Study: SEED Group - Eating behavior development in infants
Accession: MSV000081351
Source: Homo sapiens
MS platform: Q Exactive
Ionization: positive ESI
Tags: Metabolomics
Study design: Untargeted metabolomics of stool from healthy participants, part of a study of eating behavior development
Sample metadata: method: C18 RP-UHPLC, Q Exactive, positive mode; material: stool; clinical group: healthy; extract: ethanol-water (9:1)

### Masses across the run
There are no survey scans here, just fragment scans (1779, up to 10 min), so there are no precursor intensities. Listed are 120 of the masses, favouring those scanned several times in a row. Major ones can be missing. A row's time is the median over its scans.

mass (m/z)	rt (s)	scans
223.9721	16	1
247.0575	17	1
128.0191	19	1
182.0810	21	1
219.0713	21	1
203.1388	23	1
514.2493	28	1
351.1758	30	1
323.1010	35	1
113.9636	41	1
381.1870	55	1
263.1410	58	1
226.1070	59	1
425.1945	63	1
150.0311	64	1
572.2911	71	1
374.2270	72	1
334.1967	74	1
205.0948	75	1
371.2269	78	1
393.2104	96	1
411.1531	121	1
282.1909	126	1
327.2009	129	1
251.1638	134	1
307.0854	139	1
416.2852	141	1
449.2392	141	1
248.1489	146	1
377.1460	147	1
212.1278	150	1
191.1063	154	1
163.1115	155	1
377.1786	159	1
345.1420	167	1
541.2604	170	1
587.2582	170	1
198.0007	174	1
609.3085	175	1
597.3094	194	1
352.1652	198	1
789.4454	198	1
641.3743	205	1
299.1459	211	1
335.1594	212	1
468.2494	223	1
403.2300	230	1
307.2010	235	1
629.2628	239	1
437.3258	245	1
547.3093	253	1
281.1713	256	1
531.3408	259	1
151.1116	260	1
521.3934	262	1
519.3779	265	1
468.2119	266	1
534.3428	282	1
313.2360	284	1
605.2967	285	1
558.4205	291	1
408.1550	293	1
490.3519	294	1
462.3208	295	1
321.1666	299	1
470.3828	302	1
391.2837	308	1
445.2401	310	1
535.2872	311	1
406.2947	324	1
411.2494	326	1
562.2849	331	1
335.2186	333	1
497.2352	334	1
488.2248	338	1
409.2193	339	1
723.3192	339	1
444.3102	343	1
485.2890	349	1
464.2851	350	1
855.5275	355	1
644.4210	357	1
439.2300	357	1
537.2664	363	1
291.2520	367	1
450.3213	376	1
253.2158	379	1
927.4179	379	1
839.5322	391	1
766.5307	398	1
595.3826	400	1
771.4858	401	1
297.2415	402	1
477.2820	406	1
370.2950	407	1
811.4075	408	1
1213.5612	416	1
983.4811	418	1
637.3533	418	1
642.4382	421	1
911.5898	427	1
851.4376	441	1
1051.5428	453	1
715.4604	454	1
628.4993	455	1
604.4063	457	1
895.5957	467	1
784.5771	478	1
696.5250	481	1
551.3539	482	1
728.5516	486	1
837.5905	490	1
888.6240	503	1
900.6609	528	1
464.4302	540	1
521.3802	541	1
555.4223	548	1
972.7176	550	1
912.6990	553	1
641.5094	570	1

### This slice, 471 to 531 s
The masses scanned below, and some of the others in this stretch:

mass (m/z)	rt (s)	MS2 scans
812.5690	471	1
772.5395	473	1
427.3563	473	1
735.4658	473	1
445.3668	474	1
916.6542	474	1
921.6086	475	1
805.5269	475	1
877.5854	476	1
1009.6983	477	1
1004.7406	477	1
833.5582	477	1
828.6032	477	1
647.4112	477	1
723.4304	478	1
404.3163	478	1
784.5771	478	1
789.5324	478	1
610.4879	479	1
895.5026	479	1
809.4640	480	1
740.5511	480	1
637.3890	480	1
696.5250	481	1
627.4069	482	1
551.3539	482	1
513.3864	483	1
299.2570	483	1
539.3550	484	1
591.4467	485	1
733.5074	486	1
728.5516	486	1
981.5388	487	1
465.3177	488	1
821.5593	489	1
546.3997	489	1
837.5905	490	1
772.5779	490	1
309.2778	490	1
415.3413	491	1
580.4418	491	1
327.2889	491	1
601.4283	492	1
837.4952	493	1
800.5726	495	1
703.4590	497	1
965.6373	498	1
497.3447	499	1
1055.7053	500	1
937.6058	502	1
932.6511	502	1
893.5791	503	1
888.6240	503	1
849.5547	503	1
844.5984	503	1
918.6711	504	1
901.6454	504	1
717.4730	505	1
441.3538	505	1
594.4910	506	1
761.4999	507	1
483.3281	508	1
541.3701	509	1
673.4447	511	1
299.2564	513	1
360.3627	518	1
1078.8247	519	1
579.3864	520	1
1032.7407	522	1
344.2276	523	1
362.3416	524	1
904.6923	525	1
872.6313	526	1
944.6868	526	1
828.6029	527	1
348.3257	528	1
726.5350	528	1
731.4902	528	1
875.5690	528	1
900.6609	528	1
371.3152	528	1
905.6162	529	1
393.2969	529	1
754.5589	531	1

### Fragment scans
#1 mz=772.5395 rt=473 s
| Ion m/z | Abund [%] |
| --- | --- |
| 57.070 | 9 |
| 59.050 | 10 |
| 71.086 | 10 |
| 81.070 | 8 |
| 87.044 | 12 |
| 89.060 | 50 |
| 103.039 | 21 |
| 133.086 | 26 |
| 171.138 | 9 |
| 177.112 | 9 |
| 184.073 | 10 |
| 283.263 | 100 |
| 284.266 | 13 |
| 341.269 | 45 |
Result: Tentatively CCCCCCCCCCCCCCCC(=O)OCCOCCOCCOCCOCCOCCOCCOCCOCCOCCOCC(=O)O or a related isomer (C38H74O14, [M+NH4]+). This scan alone may not settle the call. Estimated probability 0.66.
Assigned peaks: m/z 341.269 C20H37O4+ | m/z 283.263 C18H35O2+ | m/z 177.112 C8H17O4+ | m/z 171.138 C10H19O2+ | m/z 103.039 C4H7O3+ | m/z 89.060 C4H9O2+ | m/z 87.044 C4H7O2+ | m/z 81.070 C6H9+ | m/z 71.086 C5H11+ | m/z 59.050 C3H7O+ | m/z 57.070 C4H9+

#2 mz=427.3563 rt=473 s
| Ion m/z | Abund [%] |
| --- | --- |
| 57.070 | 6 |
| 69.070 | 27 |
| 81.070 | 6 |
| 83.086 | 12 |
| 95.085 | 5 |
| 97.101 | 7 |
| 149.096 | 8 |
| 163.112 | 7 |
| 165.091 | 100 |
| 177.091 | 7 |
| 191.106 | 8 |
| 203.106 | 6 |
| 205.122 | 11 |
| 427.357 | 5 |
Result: C29H47O2+; most likely C29H46O2 as [M+H]+. No structure assigned. Estimated probability 0.85. Class: Prenol lipids.
Structure candidates for C29H46O2 [M+H]+, most likely first: 49% CC(C)=CCCC(C)=CCCC(C)CCCC1(C)CCc2c(C)c(O)c(C)c(C)c2O1 | 51% none of these
Assigned peaks: m/z 427.357 C29H47O2+ precursor | m/z 205.122 C13H17O2+ | m/z 203.106 C13H15O2+ | m/z 191.106 C12H15O2+ | m/z 177.091 C11H13O2+ | m/z 165.091 C10H13O2+ | m/z 163.112 C11H15O+ | m/z 149.096 C10H13O+ | m/z 97.101 C7H13+ | m/z 95.085 C7H11+ | m/z 83.086 C6H11+ | m/z 81.070 C6H9+ | m/z 69.070 C5H9+ | m/z 57.070 C4H9+

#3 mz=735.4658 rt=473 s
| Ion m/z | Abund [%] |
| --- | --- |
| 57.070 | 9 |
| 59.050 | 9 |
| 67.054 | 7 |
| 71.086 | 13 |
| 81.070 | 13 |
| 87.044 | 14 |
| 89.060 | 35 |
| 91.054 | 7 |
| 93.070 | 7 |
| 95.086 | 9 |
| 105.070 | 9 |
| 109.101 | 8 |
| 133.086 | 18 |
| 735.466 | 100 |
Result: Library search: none. Ranked ion formulas (unconfirmed): C41H67O11+ 0.52. If right, neutral C41H66O11, [M+H]+. If C41H67O11+: assigned product ions: 109.101 C8H13+, 105.070 C8H9+, 95.086 C7H11+, 93.070 C7H9+, 91.054 C7H7+, 87.044 C4H7O2+, 81.070 C6H9+, 71.086 C5H11+, 67.054 C5H7+, 59.050 C3H7O+, 57.070 C4H9+.

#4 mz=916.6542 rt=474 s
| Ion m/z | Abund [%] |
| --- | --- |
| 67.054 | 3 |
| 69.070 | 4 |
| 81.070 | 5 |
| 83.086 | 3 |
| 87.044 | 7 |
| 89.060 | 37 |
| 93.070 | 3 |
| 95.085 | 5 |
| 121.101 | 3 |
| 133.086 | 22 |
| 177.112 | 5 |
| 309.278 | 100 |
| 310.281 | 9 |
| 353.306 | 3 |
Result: [M+NH4]+ of C46H90O16; probably CCCCCCCCC=CCCCCCCCC(=O)OCCOCCOCCOCCOCCOCCOCCOCCOCCOCCOCCOCCOCCOCCO or a near isomer. Estimated probability 0.73.
Assigned peaks: m/z 309.278 C20H37O2+ | m/z 177.112 C8H17O4+ | m/z 95.085 C7H11+ | m/z 89.060 C4H9O2+ | m/z 87.044 C4H7O2+ | m/z 81.070 C6H9+

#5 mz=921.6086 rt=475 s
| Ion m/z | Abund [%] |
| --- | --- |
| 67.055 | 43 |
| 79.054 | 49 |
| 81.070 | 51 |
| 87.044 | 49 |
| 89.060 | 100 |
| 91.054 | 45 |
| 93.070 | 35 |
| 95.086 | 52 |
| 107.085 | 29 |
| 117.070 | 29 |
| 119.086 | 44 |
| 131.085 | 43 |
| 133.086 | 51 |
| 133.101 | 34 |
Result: Elutes with scan 4, and together they fit one molecule, C46H90O16, as [M+NH4]+ there and [M+Na]+ here. [M+Na]+ of C46H90O16; probably CCCCCCCCC=CCCCCCCCC(=O)OCCOCCOCCOCCOCCOCCOCCOCCOCCOCCOCCOCCOCCOCCO or a near isomer. This ion alone may not settle the call. Estimated probability 0.70.
Assigned peaks: m/z 131.085 C10H11+ | m/z 119.086 C9H11+ | m/z 117.070 C9H9+ | m/z 107.085 C8H11+ | m/z 95.086 C7H11+ | m/z 93.070 C7H9+ | m/z 91.054 C7H7+ | m/z 89.060 C4H9O2+ | m/z 87.044 C4H7O2+ | m/z 81.070 C6H9+ | m/z 79.054 C6H7+ | m/z 67.055 C5H7+

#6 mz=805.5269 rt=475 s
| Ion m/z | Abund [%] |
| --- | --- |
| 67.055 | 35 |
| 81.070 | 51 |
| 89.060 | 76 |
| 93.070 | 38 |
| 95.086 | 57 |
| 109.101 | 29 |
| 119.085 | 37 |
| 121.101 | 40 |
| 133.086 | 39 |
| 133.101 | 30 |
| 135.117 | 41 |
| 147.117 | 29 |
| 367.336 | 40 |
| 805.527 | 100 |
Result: C40H78NaO14+; most likely C40H78O14 as [M+Na]+. No structure assigned. This ion alone may not settle the call. Estimated probability 0.73.
Assigned peaks: m/z 805.527 C40H78NaO14+ precursor | m/z 367.336 C27H43+ | m/z 147.117 C11H15+ | m/z 135.117 C10H15+ | m/z 121.101 C9H13+ | m/z 119.085 C9H11+ | m/z 109.101 C8H13+ | m/z 95.086 C7H11+ | m/z 93.070 C7H9+ | m/z 89.060 C4H9O2+ | m/z 81.070 C6H9+ | m/z 67.055 C5H7+

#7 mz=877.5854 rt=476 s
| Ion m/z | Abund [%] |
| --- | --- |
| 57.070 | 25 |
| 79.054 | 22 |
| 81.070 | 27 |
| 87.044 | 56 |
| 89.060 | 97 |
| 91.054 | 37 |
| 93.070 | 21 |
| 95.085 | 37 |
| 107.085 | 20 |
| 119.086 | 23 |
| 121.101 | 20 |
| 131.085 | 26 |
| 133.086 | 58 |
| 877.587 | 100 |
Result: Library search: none. No formula scored well. By mass alone: 131.085 C10H11+, 121.101 C9H13+, 119.086 C9H11+, 107.085 C8H11+, 95.085 C7H11+, 93.070 C7H9+, 91.054 C7H7+, 89.060 C4H9O2+, 87.044 C4H7O2+, 81.070 C6H9+, 79.054 C6H7+, 57.070 C4H9+.

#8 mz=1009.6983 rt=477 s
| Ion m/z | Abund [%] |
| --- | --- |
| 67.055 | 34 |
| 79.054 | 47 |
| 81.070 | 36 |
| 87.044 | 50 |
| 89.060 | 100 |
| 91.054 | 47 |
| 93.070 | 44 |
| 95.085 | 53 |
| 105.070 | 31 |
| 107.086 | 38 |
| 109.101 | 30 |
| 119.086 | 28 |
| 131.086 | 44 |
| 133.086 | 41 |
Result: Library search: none. No formula scored well. By mass alone: 131.086 C10H11+, 119.086 C9H11+, 109.101 C8H13+, 107.086 C8H11+, 105.070 C8H9+, 95.085 C7H11+, 93.070 C7H9+, 91.054 C7H7+, 89.060 C4H9O2+, 87.044 C4H7O2+, 81.070 C6H9+, 79.054 C6H7+, 67.055 C5H7+.

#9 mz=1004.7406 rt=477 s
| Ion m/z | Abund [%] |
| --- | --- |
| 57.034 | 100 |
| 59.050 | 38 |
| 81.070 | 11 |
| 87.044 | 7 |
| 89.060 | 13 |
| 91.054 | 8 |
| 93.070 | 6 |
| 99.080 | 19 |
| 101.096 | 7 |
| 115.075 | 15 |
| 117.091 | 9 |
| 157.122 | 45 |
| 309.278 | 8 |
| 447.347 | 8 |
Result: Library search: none. No formula scored well. By mass alone: 157.122 C9H17O2+, 93.070 C7H9+, 91.054 C7H7+, 89.060 C4H9O2+, 87.044 C4H7O2+, 81.070 C6H9+, 59.050 C3H7O+, 57.034 C3H5O+.

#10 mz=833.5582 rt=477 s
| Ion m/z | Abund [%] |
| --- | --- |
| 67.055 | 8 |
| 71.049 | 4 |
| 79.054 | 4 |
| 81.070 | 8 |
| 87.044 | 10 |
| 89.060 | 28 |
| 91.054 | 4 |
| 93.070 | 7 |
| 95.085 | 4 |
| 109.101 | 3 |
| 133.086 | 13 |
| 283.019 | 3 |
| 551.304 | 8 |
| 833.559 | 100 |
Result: Best ion formula, uncertain: C42H82NaO14+. This ion alone may not settle the call. Estimated probability 0.70.
Assigned peaks: m/z 833.559 C42H82NaO14+ precursor | m/z 109.101 C8H13+ | m/z 95.085 C7H11+ | m/z 93.070 C7H9+ | m/z 91.054 C7H7+ | m/z 89.060 C4H9O2+ | m/z 87.044 C4H7O2+ | m/z 81.070 C6H9+ | m/z 79.054 C6H7+ | m/z 71.049 C4H7O+ | m/z 67.055 C5H7+

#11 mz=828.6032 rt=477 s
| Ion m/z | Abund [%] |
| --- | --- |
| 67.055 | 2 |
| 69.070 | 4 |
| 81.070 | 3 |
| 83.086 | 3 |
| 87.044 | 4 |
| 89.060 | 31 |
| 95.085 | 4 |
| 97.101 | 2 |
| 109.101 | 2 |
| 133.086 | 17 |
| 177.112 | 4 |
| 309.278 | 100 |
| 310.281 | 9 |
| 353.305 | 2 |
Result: Tentatively CCCCCCCCC=CCCCCCCCC(=O)OCCOCCOCCOCCOCCOCCOCCOCCOCCOCCOCCOCCO or a related isomer (C42H82O14, [M+NH4]+). Estimated probability 0.69.
Assigned peaks: m/z 309.278 C20H37O2+ | m/z 177.112 C8H17O4+ | m/z 89.060 C4H9O2+ | m/z 87.044 C4H7O2+ | m/z 69.070 C5H9+

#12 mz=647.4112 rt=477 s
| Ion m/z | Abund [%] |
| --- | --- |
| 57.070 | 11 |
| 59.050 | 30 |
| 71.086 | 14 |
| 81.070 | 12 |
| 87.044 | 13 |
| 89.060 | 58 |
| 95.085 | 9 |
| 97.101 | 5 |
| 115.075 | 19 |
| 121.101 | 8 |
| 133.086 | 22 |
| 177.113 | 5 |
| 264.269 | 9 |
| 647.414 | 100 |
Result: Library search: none. Ranked ion formulas (unconfirmed): C32H59N2O11+ 0.09. By mass alone: 121.101 C9H13+, 97.101 C7H13+, 95.085 C7H11+, 89.060 C4H9O2+, 87.044 C4H7O2+, 81.070 C6H9+, 71.086 C5H11+, 59.050 C3H7O+, 57.070 C4H9+.

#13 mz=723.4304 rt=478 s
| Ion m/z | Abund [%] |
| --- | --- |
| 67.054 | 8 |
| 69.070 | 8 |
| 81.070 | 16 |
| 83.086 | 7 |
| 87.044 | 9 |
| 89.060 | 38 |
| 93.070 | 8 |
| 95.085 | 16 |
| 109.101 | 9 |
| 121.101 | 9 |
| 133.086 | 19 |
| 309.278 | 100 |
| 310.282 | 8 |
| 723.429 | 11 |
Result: Best ion formula, uncertain: C39H63O12+. This scan alone may not settle the call. Estimated probability 0.76.
Assigned peaks: m/z 723.429 C39H63O12+ precursor | m/z 309.278 C20H37O2+ | m/z 121.101 C9H13+ | m/z 109.101 C8H13+ | m/z 95.085 C7H11+ | m/z 93.070 C7H9+ | m/z 89.060 C4H9O2+ | m/z 87.044 C4H7O2+ | m/z 83.086 C6H11+ | m/z 81.070 C6H9+ | m/z 69.070 C5H9+ | m/z 67.054 C5H7+

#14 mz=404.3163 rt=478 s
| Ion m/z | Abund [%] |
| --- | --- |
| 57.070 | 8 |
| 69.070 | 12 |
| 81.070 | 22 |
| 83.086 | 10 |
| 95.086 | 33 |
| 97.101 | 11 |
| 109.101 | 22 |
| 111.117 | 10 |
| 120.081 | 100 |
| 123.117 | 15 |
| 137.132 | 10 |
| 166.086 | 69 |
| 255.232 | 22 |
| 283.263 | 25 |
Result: [M+H]+ of C25H41NO3; probably Phe-C16:0, CCCCCCCCCCCCCCCC(=O)NC(Cc1ccccc1)C(=O)O or a near isomer. Estimated probability 0.76. Class: Carboxylic acids and derivatives. This scan alone may not settle the call.
Assigned peaks: m/z 283.263 C18H35O2+ | m/z 255.232 C16H31O2+ | m/z 166.086 C9H12NO2+ | m/z 137.132 C10H17+ | m/z 123.117 C9H15+ | m/z 120.081 C8H10N+ | m/z 111.117 C8H15+ | m/z 109.101 C8H13+ | m/z 97.101 C7H13+ | m/z 95.086 C7H11+ | m/z 83.086 C6H11+ | m/z 81.070 C6H9+ | m/z 69.070 C5H9+ | m/z 57.070 C4H9+

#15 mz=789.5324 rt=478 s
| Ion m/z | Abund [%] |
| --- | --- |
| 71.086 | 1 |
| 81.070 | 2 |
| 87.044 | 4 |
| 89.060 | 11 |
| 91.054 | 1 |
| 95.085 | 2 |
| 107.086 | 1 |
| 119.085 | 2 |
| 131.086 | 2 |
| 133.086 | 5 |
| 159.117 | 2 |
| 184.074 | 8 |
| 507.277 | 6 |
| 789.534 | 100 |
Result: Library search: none. No formula scored well. By mass alone: 159.117 C12H15+, 131.086 C10H11+, 119.085 C9H11+, 107.086 C8H11+, 95.085 C7H11+, 91.054 C7H7+, 89.060 C4H9O2+, 87.044 C4H7O2+, 81.070 C6H9+, 71.086 C5H11+.

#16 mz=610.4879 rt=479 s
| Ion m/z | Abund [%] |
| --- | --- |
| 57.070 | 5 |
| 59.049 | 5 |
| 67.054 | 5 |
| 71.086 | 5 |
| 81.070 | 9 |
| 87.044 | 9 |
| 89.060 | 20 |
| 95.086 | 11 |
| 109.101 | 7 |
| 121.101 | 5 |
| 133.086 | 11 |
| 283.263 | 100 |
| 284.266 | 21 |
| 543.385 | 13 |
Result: C32H68NO9+; most likely C32H64O9 as [M+NH4]+. No structure assigned. Estimated probability 0.74.
Structure candidates for C32H64O9 [M+NH4]+, most likely first: 49% CCCCCCCCCCCCCCCC(=O)OCCOCCOCCOCCOCCOCCOCCOCC | 8% CCCCCCCCCCCCCCCCCC(=O)OCCOCCOCCOCCOCCOCCOCCO | 43% none of these
Assigned peaks: m/z 283.263 C18H35O2+ | m/z 121.101 C9H13+ | m/z 109.101 C8H13+ | m/z 95.086 C7H11+ | m/z 87.044 C4H7O2+ | m/z 81.070 C6H9+ | m/z 71.086 C5H11+ | m/z 67.054 C5H7+ | m/z 59.049 C3H7O+ | m/z 57.070 C4H9+

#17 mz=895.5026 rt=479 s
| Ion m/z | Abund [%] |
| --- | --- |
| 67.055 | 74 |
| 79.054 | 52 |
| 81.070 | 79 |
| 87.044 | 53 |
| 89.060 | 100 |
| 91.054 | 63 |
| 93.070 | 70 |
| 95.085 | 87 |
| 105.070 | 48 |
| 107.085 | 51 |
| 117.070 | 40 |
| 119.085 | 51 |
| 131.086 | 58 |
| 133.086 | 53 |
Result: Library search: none. No formula scored well. By mass alone: 131.086 C10H11+, 119.085 C9H11+, 117.070 C9H9+, 107.085 C8H11+, 105.070 C8H9+, 95.085 C7H11+, 93.070 C7H9+, 91.054 C7H7+, 89.060 C4H9O2+, 87.044 C4H7O2+, 81.070 C6H9+, 79.054 C6H7+, 67.055 C5H7+.

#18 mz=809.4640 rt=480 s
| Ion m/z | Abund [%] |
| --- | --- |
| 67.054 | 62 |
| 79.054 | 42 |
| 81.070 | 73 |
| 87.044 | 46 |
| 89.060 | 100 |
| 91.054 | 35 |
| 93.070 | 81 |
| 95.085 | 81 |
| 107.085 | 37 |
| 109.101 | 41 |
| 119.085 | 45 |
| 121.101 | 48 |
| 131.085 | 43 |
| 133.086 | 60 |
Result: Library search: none. No formula scored well. By mass alone: 131.085 C10H11+, 121.101 C9H13+, 119.085 C9H11+, 109.101 C8H13+, 107.085 C8H11+, 95.085 C7H11+, 93.070 C7H9+, 91.054 C7H7+, 89.060 C4H9O2+, 87.044 C4H7O2+, 81.070 C6H9+, 79.054 C6H7+, 67.054 C5H7+.

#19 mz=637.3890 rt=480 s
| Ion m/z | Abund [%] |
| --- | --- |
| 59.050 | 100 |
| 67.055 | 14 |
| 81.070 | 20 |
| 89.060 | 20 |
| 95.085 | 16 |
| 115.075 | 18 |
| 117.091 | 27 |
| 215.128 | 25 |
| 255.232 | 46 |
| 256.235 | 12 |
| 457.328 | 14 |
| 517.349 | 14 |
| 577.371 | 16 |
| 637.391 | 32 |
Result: Best ion formula, uncertain: C33H58NaO10+. This spectrum alone may not be enough to confirm it. Estimated probability 0.64.
Assigned peaks: m/z 637.391 C33H58NaO10+ precursor | m/z 577.371 C31H54NaO8+ (loss of C2H4O2) | m/z 517.349 C29H50NaO6+ | m/z 457.328 C27H46NaO4+ | m/z 255.232 C16H31O2+ | m/z 215.128 C11H19O4+ | m/z 117.091 C6H13O2+ | m/z 115.075 C6H11O2+ | m/z 95.085 C7H11+ | m/z 89.060 C4H9O2+ | m/z 81.070 C6H9+ | m/z 67.055 C5H7+ | m/z 59.050 C3H7O+

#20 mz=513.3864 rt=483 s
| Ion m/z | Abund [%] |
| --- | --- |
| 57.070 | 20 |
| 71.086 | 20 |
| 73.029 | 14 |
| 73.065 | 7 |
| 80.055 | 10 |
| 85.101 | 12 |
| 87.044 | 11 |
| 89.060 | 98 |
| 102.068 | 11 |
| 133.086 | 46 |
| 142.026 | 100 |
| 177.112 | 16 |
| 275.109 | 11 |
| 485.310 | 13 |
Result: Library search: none. No formula scored well. By mass alone: 89.060 C4H9O2+, 87.044 C4H7O2+, 85.101 C6H13+, 73.065 C4H9O+, 73.029 C3H5O2+, 71.086 C5H11+, 57.070 C4H9+.

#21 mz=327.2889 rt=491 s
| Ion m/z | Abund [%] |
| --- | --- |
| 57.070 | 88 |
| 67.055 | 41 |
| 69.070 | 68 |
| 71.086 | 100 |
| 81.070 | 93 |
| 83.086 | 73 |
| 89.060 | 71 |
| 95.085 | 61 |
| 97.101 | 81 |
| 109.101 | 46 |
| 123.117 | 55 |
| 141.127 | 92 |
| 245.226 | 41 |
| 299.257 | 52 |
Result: C20H39O3+; most likely C20H38O3 as [M+H]+. No structure assigned. Estimated probability 0.96.
Structure candidates for C20H38O3 [M+H]+, most likely first: 24% ethyl 10-oxooctadecanoate, CCCCCCCCC(=O)CCCCCCCCC(=O)OCC | 76% none of these
Assigned peaks: m/z 299.257 C18H35O3+ (loss of C2H4) | m/z 245.226 C18H29+ | m/z 141.127 C9H17O+ | m/z 123.117 C9H15+ | m/z 109.101 C8H13+ | m/z 97.101 C7H13+ | m/z 95.085 C7H11+ | m/z 83.086 C6H11+ | m/z 81.070 C6H9+ | m/z 71.086 C5H11+ | m/z 69.070 C5H9+ | m/z 67.055 C5H7+ | m/z 57.070 C4H9+

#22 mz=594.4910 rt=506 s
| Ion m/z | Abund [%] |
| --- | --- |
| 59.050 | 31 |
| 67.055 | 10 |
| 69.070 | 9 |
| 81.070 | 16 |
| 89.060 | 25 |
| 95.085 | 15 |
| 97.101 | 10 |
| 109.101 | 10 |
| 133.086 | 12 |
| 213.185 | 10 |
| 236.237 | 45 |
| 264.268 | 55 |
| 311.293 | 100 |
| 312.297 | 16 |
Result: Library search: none. Ranked ion formulas (unconfirmed): C32H68NO8+ 0.36. By mass alone: 109.101 C8H13+, 97.101 C7H13+, 95.085 C7H11+, 89.060 C4H9O2+, 81.070 C6H9+, 69.070 C5H9+, 67.055 C5H7+, 59.050 C3H7O+.

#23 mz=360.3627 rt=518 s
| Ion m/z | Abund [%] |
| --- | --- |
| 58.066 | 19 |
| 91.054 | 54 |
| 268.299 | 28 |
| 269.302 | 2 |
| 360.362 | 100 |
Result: Cetalkonium, CCCCCCCCCCCCCCCC[N+](C)(C)Cc1ccccc1 or a close isomer (C25H46N, [M]+). Estimated probability 0.97. Class: Benzene and substituted derivatives.
Assigned peaks: m/z 360.362 C25H46N+ precursor | m/z 268.299 C18H38N+ (loss of C7H8) | m/z 91.054 C7H7+ | m/z 58.066 C3H8N+

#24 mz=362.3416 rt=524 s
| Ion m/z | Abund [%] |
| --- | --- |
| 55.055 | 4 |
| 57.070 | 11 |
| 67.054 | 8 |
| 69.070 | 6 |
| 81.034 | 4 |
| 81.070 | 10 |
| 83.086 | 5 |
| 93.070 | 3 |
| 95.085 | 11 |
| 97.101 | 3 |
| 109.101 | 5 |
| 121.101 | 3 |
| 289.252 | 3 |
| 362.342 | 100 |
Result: C24H44NO+; most likely C24H43NO as [M+H]+. No structure assigned. Estimated probability 0.94. Class: Fatty Acyls.
Assigned peaks: m/z 362.342 C24H44NO+ precursor | m/z 289.252 C20H33O+ (loss of C4H11N) | m/z 121.101 C9H13+ | m/z 109.101 C8H13+ | m/z 97.101 C7H13+ | m/z 95.085 C7H11+ | m/z 93.070 C7H9+ | m/z 83.086 C6H11+ | m/z 81.070 C6H9+ | m/z 81.034 C5H5O+ | m/z 69.070 C5H9+ | m/z 67.054 C5H7+ | m/z 57.070 C4H9+ | m/z 55.055 C4H7+

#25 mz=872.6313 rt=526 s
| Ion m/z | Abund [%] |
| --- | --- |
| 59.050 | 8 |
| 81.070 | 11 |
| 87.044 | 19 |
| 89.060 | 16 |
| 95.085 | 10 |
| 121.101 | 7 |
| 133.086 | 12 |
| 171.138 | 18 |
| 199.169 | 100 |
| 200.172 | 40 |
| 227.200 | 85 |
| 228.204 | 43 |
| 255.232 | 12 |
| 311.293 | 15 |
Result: Best ion formula, uncertain: C44H90NO15+. Estimated probability 0.56.
Structure candidates for C44H86O15 [M+NH4]+, most likely first: 43% CCCCCCCCCCCCCCCCCC(=O)OCCOCCOCCOCCOCCOCCOCCOCCOCCOCCOCCOCCOC(C)=O | 57% none of these
Assigned peaks: m/z 311.293 C20H39O2+ | m/z 255.232 C16H31O2+ | m/z 227.200 C14H27O2+ | m/z 199.169 C12H23O2+ | m/z 171.138 C10H19O2+ | m/z 121.101 C9H13+ | m/z 95.085 C7H11+ | m/z 89.060 C4H9O2+ | m/z 87.044 C4H7O2+ | m/z 81.070 C6H9+ | m/z 59.050 C3H7O+

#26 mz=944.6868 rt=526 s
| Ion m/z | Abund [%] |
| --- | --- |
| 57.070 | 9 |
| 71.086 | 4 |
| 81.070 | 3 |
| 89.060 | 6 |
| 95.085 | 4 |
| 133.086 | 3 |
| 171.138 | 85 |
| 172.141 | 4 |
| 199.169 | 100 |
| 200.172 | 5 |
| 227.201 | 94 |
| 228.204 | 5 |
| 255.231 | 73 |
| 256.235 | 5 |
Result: C48H98NO16+; most likely C48H94O16 as [M+NH4]+. No structure assigned. Estimated probability 0.88.
Structure candidates for C48H94O16 [M+NH4]+, most likely first: 11% CCCCCCCCCCCCCC(=O)OCCOCCOCCOCCOCCOCCOCCOCCOCCOCCOCCOCCOCCOC(=O)CCCCCCC (in silico) | 10% CCCCCCCCCCCC(=O)OCCOCCOCCOCCOCCOCCOCCOCCOCCOCCOCCOCCOCCOC(=O)CCCCCCCCC (in silico) | 79% none of these
Assigned peaks: m/z 255.231 C16H31O2+ | m/z 227.201 C14H27O2+ | m/z 199.169 C12H23O2+ | m/z 171.138 C10H19O2+ | m/z 95.085 C7H11+ | m/z 89.060 C4H9O2+ | m/z 71.086 C5H11+ | m/z 57.070 C4H9+

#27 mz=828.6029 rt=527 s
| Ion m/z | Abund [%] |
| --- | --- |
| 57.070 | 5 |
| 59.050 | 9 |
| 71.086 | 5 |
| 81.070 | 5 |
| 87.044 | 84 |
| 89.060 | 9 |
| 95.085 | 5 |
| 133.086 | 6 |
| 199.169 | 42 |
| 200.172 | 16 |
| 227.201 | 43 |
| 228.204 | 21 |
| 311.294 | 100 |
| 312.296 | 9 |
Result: Tentatively CCCCCCCCCCCCCCCCCC(=O)OCCOCCOCCOCCOCCOCCOCCOCCOCCOCCOCCOC(C)=O or a related isomer (C42H82O14, [M+NH4]+). Estimated probability 0.64.
Assigned peaks: m/z 311.294 C20H39O2+ | m/z 227.201 C14H27O2+ | m/z 199.169 C12H23O2+ | m/z 95.085 C7H11+ | m/z 89.060 C4H9O2+ | m/z 87.044 C4H7O2+ | m/z 81.070 C6H9+ | m/z 71.086 C5H11+ | m/z 59.050 C3H7O+ | m/z 57.070 C4H9+

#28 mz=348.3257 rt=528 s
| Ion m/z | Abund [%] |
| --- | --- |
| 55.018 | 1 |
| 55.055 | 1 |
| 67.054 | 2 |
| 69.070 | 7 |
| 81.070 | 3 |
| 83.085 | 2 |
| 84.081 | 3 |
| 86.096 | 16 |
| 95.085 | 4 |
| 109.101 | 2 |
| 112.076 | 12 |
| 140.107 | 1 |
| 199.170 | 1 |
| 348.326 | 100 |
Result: Ion formula C23H42NO+; adduct and structure open. Estimated probability 1.00. Class: Piperidines.
Assigned peaks: m/z 348.326 C23H42NO+ precursor | m/z 112.076 C6H10NO+ | m/z 109.101 C8H13+ | m/z 95.085 C7H11+ | m/z 86.096 C5H12N+ | m/z 84.081 C5H10N+ | m/z 83.085 C6H11+ | m/z 81.070 C6H9+ | m/z 69.070 C5H9+ | m/z 67.054 C5H7+ | m/z 55.055 C4H7+

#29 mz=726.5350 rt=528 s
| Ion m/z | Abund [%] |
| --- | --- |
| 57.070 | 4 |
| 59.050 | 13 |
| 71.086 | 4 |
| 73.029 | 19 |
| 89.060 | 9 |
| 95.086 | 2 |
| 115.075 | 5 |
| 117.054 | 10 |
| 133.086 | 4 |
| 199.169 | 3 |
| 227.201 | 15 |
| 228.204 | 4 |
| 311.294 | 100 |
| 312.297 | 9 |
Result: Tentatively CCCCCCCCCCCCCCCCCC(=O)OCCOCCOCCOCCOCCOCCOCCOCCOCCC(=O)O or a related isomer (C37H72O12, [M+NH4]+). Estimated probability 0.58.
Assigned peaks: m/z 311.294 C20H39O2+ | m/z 227.201 C14H27O2+ | m/z 117.054 C5H9O3+ | m/z 115.075 C6H11O2+ | m/z 89.060 C4H9O2+ | m/z 73.029 C3H5O2+ | m/z 59.050 C3H7O+

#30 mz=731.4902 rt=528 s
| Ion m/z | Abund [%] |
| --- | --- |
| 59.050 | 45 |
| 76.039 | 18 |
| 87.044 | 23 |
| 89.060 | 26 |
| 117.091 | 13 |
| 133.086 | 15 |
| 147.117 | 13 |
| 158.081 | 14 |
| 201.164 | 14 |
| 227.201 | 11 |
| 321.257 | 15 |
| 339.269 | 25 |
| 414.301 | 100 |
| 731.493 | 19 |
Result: Elutes with scan 29, and the two masses fit one molecule, C37H72O12, as [M+NH4]+ there and [M+Na]+ here. The ion is then C37H72NaO12+.
Assigned peaks: m/z 731.493 C37H72NaO12+ precursor | m/z 339.269 C24H35O+ | m/z 321.257 C24H33+ | m/z 227.201 C14H27O2+ | m/z 201.164 C15H21+ | m/z 147.117 C11H15+ | m/z 117.091 C6H13O2+ | m/z 89.060 C4H9O2+ | m/z 87.044 C4H7O2+ | m/z 59.050 C3H7O+

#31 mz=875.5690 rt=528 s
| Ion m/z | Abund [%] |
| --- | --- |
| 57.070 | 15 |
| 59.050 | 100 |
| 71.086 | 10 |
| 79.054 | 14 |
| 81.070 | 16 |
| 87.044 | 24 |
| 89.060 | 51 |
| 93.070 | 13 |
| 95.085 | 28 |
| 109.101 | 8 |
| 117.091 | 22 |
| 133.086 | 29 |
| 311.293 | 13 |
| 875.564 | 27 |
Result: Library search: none. No formula scored well. By mass alone: 109.101 C8H13+, 95.085 C7H11+, 93.070 C7H9+, 89.060 C4H9O2+, 87.044 C4H7O2+, 81.070 C6H9+, 79.054 C6H7+, 71.086 C5H11+, 59.050 C3H7O+, 57.070 C4H9+.

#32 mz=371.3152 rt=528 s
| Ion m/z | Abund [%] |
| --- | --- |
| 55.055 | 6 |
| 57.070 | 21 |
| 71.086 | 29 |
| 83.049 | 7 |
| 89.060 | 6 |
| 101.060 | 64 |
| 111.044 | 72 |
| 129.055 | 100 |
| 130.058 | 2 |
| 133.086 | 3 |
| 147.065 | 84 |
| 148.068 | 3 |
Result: [M+H]+, C22H42O4, C(CC)CC(CC)COC(=O)CCCCC(=O)OCC(CC)CCCC, Di(2-ethylhexyl) adipate [level 2]. (Fatty Acyls).
Assigned peaks: m/z 147.065 C6H11O4+ | m/z 129.055 C6H9O3+ | m/z 111.044 C6H7O2+ | m/z 101.060 C5H9O2+ | m/z 83.049 C5H7O+ | m/z 71.086 C5H11+ | m/z 57.070 C4H9+ | m/z 55.055 C4H7+

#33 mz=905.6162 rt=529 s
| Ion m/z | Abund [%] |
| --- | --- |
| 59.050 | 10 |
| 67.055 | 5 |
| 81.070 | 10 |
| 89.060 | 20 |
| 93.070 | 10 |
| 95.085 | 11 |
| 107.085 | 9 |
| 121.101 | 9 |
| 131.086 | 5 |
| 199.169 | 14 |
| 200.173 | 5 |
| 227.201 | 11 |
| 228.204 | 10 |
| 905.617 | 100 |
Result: C46H90NaO15+; most likely C46H90O15 as [M+Na]+. No structure assigned. This ion alone may not settle the call. Estimated probability 0.90.
Assigned peaks: m/z 905.617 C46H90NaO15+ precursor | m/z 227.201 C14H27O2+ | m/z 199.169 C12H23O2+ | m/z 131.086 C10H11+ | m/z 121.101 C9H13+ | m/z 107.085 C8H11+ | m/z 95.085 C7H11+ | m/z 93.070 C7H9+ | m/z 89.060 C4H9O2+ | m/z 81.070 C6H9+ | m/z 67.055 C5H7+ | m/z 59.050 C3H7O+

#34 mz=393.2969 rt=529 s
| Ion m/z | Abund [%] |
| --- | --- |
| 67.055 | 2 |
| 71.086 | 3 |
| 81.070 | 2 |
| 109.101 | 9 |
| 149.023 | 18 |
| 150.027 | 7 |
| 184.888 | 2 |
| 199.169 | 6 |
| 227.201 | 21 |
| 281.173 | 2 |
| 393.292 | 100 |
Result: Elutes with scan 32, and the two masses fit one molecule, C22H42O4, as [M+H]+ there and [M+Na]+ here. [M+Na]+ of C22H42O4; best candidate, uncertain: Di(2-ethylhexyl) adipate, CCCCC(CC)COC(=O)CCCCC(=O)OCC(CC)CCCC. Estimated probability 0.50. Class: Fatty Acyls.
Structure candidates for C22H42O4 [M+Na]+, most likely first: 50% Di(2-ethylhexyl) adipate, CCCCC(CC)COC(=O)CCCCC(=O)OCC(CC)CCCC | 13% Dioctyl adipate, CCCCCCCCOC(=O)CCCCC(=O)OCCCCCCCC | 4% bis(6-methylheptyl) hexanedioate, CC(C)CCCCCOC(=O)CCCCC(=O)OCCCCCC(C)C | 33% none of these
Assigned peaks: m/z 281.173 C14H26NaO4+ | m/z 227.201 C14H27O2+ | m/z 199.169 C12H23O2+ | m/z 109.101 C8H13+ | m/z 81.070 C6H9+ | m/z 71.086 C5H11+ | m/z 67.055 C5H7+

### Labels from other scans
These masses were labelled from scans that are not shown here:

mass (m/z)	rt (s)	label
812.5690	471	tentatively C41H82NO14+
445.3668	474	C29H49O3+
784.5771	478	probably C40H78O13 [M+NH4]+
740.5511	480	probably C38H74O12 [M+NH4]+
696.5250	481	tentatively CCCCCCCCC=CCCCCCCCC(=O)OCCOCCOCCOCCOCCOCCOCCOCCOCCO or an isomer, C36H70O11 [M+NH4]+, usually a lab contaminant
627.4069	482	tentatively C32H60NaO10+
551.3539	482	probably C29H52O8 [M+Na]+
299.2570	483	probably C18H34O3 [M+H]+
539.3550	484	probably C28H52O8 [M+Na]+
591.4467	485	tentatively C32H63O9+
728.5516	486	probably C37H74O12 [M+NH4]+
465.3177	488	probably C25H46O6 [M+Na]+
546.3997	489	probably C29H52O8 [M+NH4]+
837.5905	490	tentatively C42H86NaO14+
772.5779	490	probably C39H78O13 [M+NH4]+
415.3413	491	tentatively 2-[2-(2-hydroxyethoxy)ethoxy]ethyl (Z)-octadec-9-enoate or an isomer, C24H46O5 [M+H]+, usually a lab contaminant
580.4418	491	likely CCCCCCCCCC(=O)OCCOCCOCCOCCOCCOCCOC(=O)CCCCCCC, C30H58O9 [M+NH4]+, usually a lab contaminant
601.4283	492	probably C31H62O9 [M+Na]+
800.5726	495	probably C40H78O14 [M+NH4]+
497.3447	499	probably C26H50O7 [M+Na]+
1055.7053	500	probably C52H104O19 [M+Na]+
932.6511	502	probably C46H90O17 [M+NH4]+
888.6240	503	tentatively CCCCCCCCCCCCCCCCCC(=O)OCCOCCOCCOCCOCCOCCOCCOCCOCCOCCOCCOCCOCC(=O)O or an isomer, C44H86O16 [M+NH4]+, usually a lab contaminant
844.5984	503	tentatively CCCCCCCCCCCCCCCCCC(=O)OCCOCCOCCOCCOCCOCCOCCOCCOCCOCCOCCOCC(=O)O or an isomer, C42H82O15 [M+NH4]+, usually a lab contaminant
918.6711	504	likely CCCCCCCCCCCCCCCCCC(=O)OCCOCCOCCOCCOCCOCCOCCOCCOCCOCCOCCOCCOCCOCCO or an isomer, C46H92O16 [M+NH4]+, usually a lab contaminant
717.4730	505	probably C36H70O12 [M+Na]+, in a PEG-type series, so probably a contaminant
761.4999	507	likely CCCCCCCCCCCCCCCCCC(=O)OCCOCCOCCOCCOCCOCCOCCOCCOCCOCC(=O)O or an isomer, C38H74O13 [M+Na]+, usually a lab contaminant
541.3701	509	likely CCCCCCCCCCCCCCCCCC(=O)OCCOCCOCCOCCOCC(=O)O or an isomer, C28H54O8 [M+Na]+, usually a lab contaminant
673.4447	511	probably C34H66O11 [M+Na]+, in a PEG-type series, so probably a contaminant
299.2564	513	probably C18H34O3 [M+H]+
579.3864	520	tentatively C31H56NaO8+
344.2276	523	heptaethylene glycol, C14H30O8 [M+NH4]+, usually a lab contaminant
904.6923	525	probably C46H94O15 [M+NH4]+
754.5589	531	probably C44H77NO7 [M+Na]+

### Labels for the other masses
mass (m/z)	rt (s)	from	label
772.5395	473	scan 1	tentatively CCCCCCCCCCCCCCCC(=O)OCCOCCOCCOCCOCCOCCOCCOCCOCCOCCOCC(=O)O or an isomer, C38H74O14 [M+NH4]+, usually a lab contaminant
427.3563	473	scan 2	probably C29H46O2 [M+H]+
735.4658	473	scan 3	no label
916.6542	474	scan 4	likely CCCCCCCCC=CCCCCCCCC(=O)OCCOCCOCCOCCOCCOCCOCCOCCOCCOCCOCCOCCOCCOCCO or an isomer, C46H90O16 [M+NH4]+, usually a lab contaminant
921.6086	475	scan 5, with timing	probably [M+Na]+ of the molecule that gives 916.6542 (C46H90O16), usually a lab contaminant
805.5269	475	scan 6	probably C40H78O14 [M+Na]+
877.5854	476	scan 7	no label
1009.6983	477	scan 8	no label
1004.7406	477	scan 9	no label
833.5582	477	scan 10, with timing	probably [M+Na]+ of the molecule that gives 828.6032 (C42H82O14), usually a lab contaminant
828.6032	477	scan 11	tentatively CCCCCCCCC=CCCCCCCCC(=O)OCCOCCOCCOCCOCCOCCOCCOCCOCCOCCOCCOCCO or an isomer, C42H82O14 [M+NH4]+, usually a lab contaminant
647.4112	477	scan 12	no label
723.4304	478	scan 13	tentatively C39H63O12+
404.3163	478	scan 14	likely Phe-C16:0 or an isomer, C25H41NO3 [M+H]+
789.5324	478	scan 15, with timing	probably [M+Na]+ of the molecule that gives 784.5771 (C40H78O13)
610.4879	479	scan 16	probably C32H64O9 [M+NH4]+
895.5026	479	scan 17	no label
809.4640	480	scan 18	no label
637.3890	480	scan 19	tentatively C33H58NaO10+
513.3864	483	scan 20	no label
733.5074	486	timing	probably [M+Na]+ of the molecule that gives 728.5516 (C37H74O12)
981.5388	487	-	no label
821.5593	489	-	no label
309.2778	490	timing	probably [M+H-H2O]+ of the molecule that gives 327.2889 (C20H38O3)
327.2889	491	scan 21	probably C20H38O3 [M+H]+
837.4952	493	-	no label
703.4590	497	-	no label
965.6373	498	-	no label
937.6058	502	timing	probably [M+Na]+ of the molecule that gives 932.6511 (C46H90O17)
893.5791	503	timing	probably [M+Na]+ of the molecule that gives 888.6240 (C44H86O16), usually a lab contaminant
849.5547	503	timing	probably [M+Na]+ of the molecule that gives 844.5984 (C42H82O15), usually a lab contaminant
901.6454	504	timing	probably [M+H]+ of the molecule that gives 918.6711 (C46H92O16), usually a lab contaminant
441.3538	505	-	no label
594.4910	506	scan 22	no label
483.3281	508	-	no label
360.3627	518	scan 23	Cetalkonium or an isomer, C25H46N [M]+, usually a lab contaminant
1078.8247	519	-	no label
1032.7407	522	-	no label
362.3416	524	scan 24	probably C24H43NO [M+H]+
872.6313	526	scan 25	tentatively C44H90NO15+
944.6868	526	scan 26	probably C48H94O16 [M+NH4]+
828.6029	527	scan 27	tentatively CCCCCCCCCCCCCCCCCC(=O)OCCOCCOCCOCCOCCOCCOCCOCCOCCOCCOCCOC(C)=O or an isomer, C42H82O14 [M+NH4]+, usually a lab contaminant
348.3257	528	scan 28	C23H42NO+
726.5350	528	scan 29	tentatively CCCCCCCCCCCCCCCCCC(=O)OCCOCCOCCOCCOCCOCCOCCOCCOCCC(=O)O or an isomer, C37H72O12 [M+NH4]+, usually a lab contaminant
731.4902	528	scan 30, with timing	probably [M+Na]+ of the molecule that gives 726.5350 (C37H72O12), usually a lab contaminant
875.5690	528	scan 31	no label
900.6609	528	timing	probably [M+NH4]+ of the molecule that gives 905.6162 (C46H90O15)
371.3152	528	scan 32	putatively Di(2-ethylhexyl) adipate, C22H42O4 [M+H]+, usually a lab contaminant
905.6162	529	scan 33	probably C46H90O15 [M+Na]+
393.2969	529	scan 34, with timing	probably [M+Na]+ of the molecule that gives 371.3152 (putatively Di(2-ethylhexyl) adipate), usually a lab contaminant

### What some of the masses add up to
- At 474 s, 2 masses probably come from one molecule, likely CCCCCCCCC=CCCCCCCCC(=O)OCCOCCOCCOCCOCCOCCOCCOCCOCCOCCOCCOCCOCCOCCO or an isomer (C46H90O16), usually a lab contaminant: 916.6542 [M+NH4]+ and 921.6086 [M+Na]+.
- At 477 s, 2 masses probably come from one molecule, tentatively CCCCCCCCC=CCCCCCCCC(=O)OCCOCCOCCOCCOCCOCCOCCOCCOCCOCCOCCOCCO or an isomer (C42H82O14), usually a lab contaminant: 828.6032 [M+NH4]+ and 833.5582 [M+Na]+.
- At 478 s, 2 masses probably come from one molecule, C40H78O13: 784.5771 [M+NH4]+ and 789.5324 [M+Na]+.
- At 486 s, 2 masses probably come from one molecule, C37H74O12: 728.5516 [M+NH4]+ and 733.5074 [M+Na]+.
- At 491 s, 2 masses probably come from one molecule, C20H38O3: 327.2889 [M+H]+ and 309.2778 [M+H-H2O]+.
- At 502 s, 2 masses probably come from one molecule, C46H90O17: 932.6511 [M+NH4]+ and 937.6058 [M+Na]+.
- At 503 s, 2 masses probably come from one molecule, tentatively CCCCCCCCCCCCCCCCCC(=O)OCCOCCOCCOCCOCCOCCOCCOCCOCCOCCOCCOCCOCC(=O)O or an isomer (C44H86O16), usually a lab contaminant: 888.6240 [M+NH4]+ and 893.5791 [M+Na]+.
- At 503 s, 2 masses probably come from one molecule, tentatively CCCCCCCCCCCCCCCCCC(=O)OCCOCCOCCOCCOCCOCCOCCOCCOCCOCCOCCOCC(=O)O or an isomer (C42H82O15), usually a lab contaminant: 844.5984 [M+NH4]+ and 849.5547 [M+Na]+.
- At 504 s, 2 masses probably come from one molecule, likely CCCCCCCCCCCCCCCCCC(=O)OCCOCCOCCOCCOCCOCCOCCOCCOCCOCCOCCOCCOCCOCCO or an isomer (C46H92O16), usually a lab contaminant: 918.6711 [M+NH4]+ and 901.6454 [M+H]+.
- At 528 s, 2 masses probably come from one molecule, tentatively CCCCCCCCCCCCCCCCCC(=O)OCCOCCOCCOCCOCCOCCOCCOCCOCCC(=O)O or an isomer (C37H72O12), usually a lab contaminant: 726.5350 [M+NH4]+ and 731.4902 [M+Na]+.
- At 528 s, 2 masses probably come from one molecule, putatively Di(2-ethylhexyl) adipate (C22H42O4), usually a lab contaminant: 371.3152 [M+H]+ and 393.2969 [M+Na]+.
- At 529 s, 2 masses probably come from one molecule, C46H90O15: 905.6162 [M+Na]+ and 900.6609 [M+NH4]+.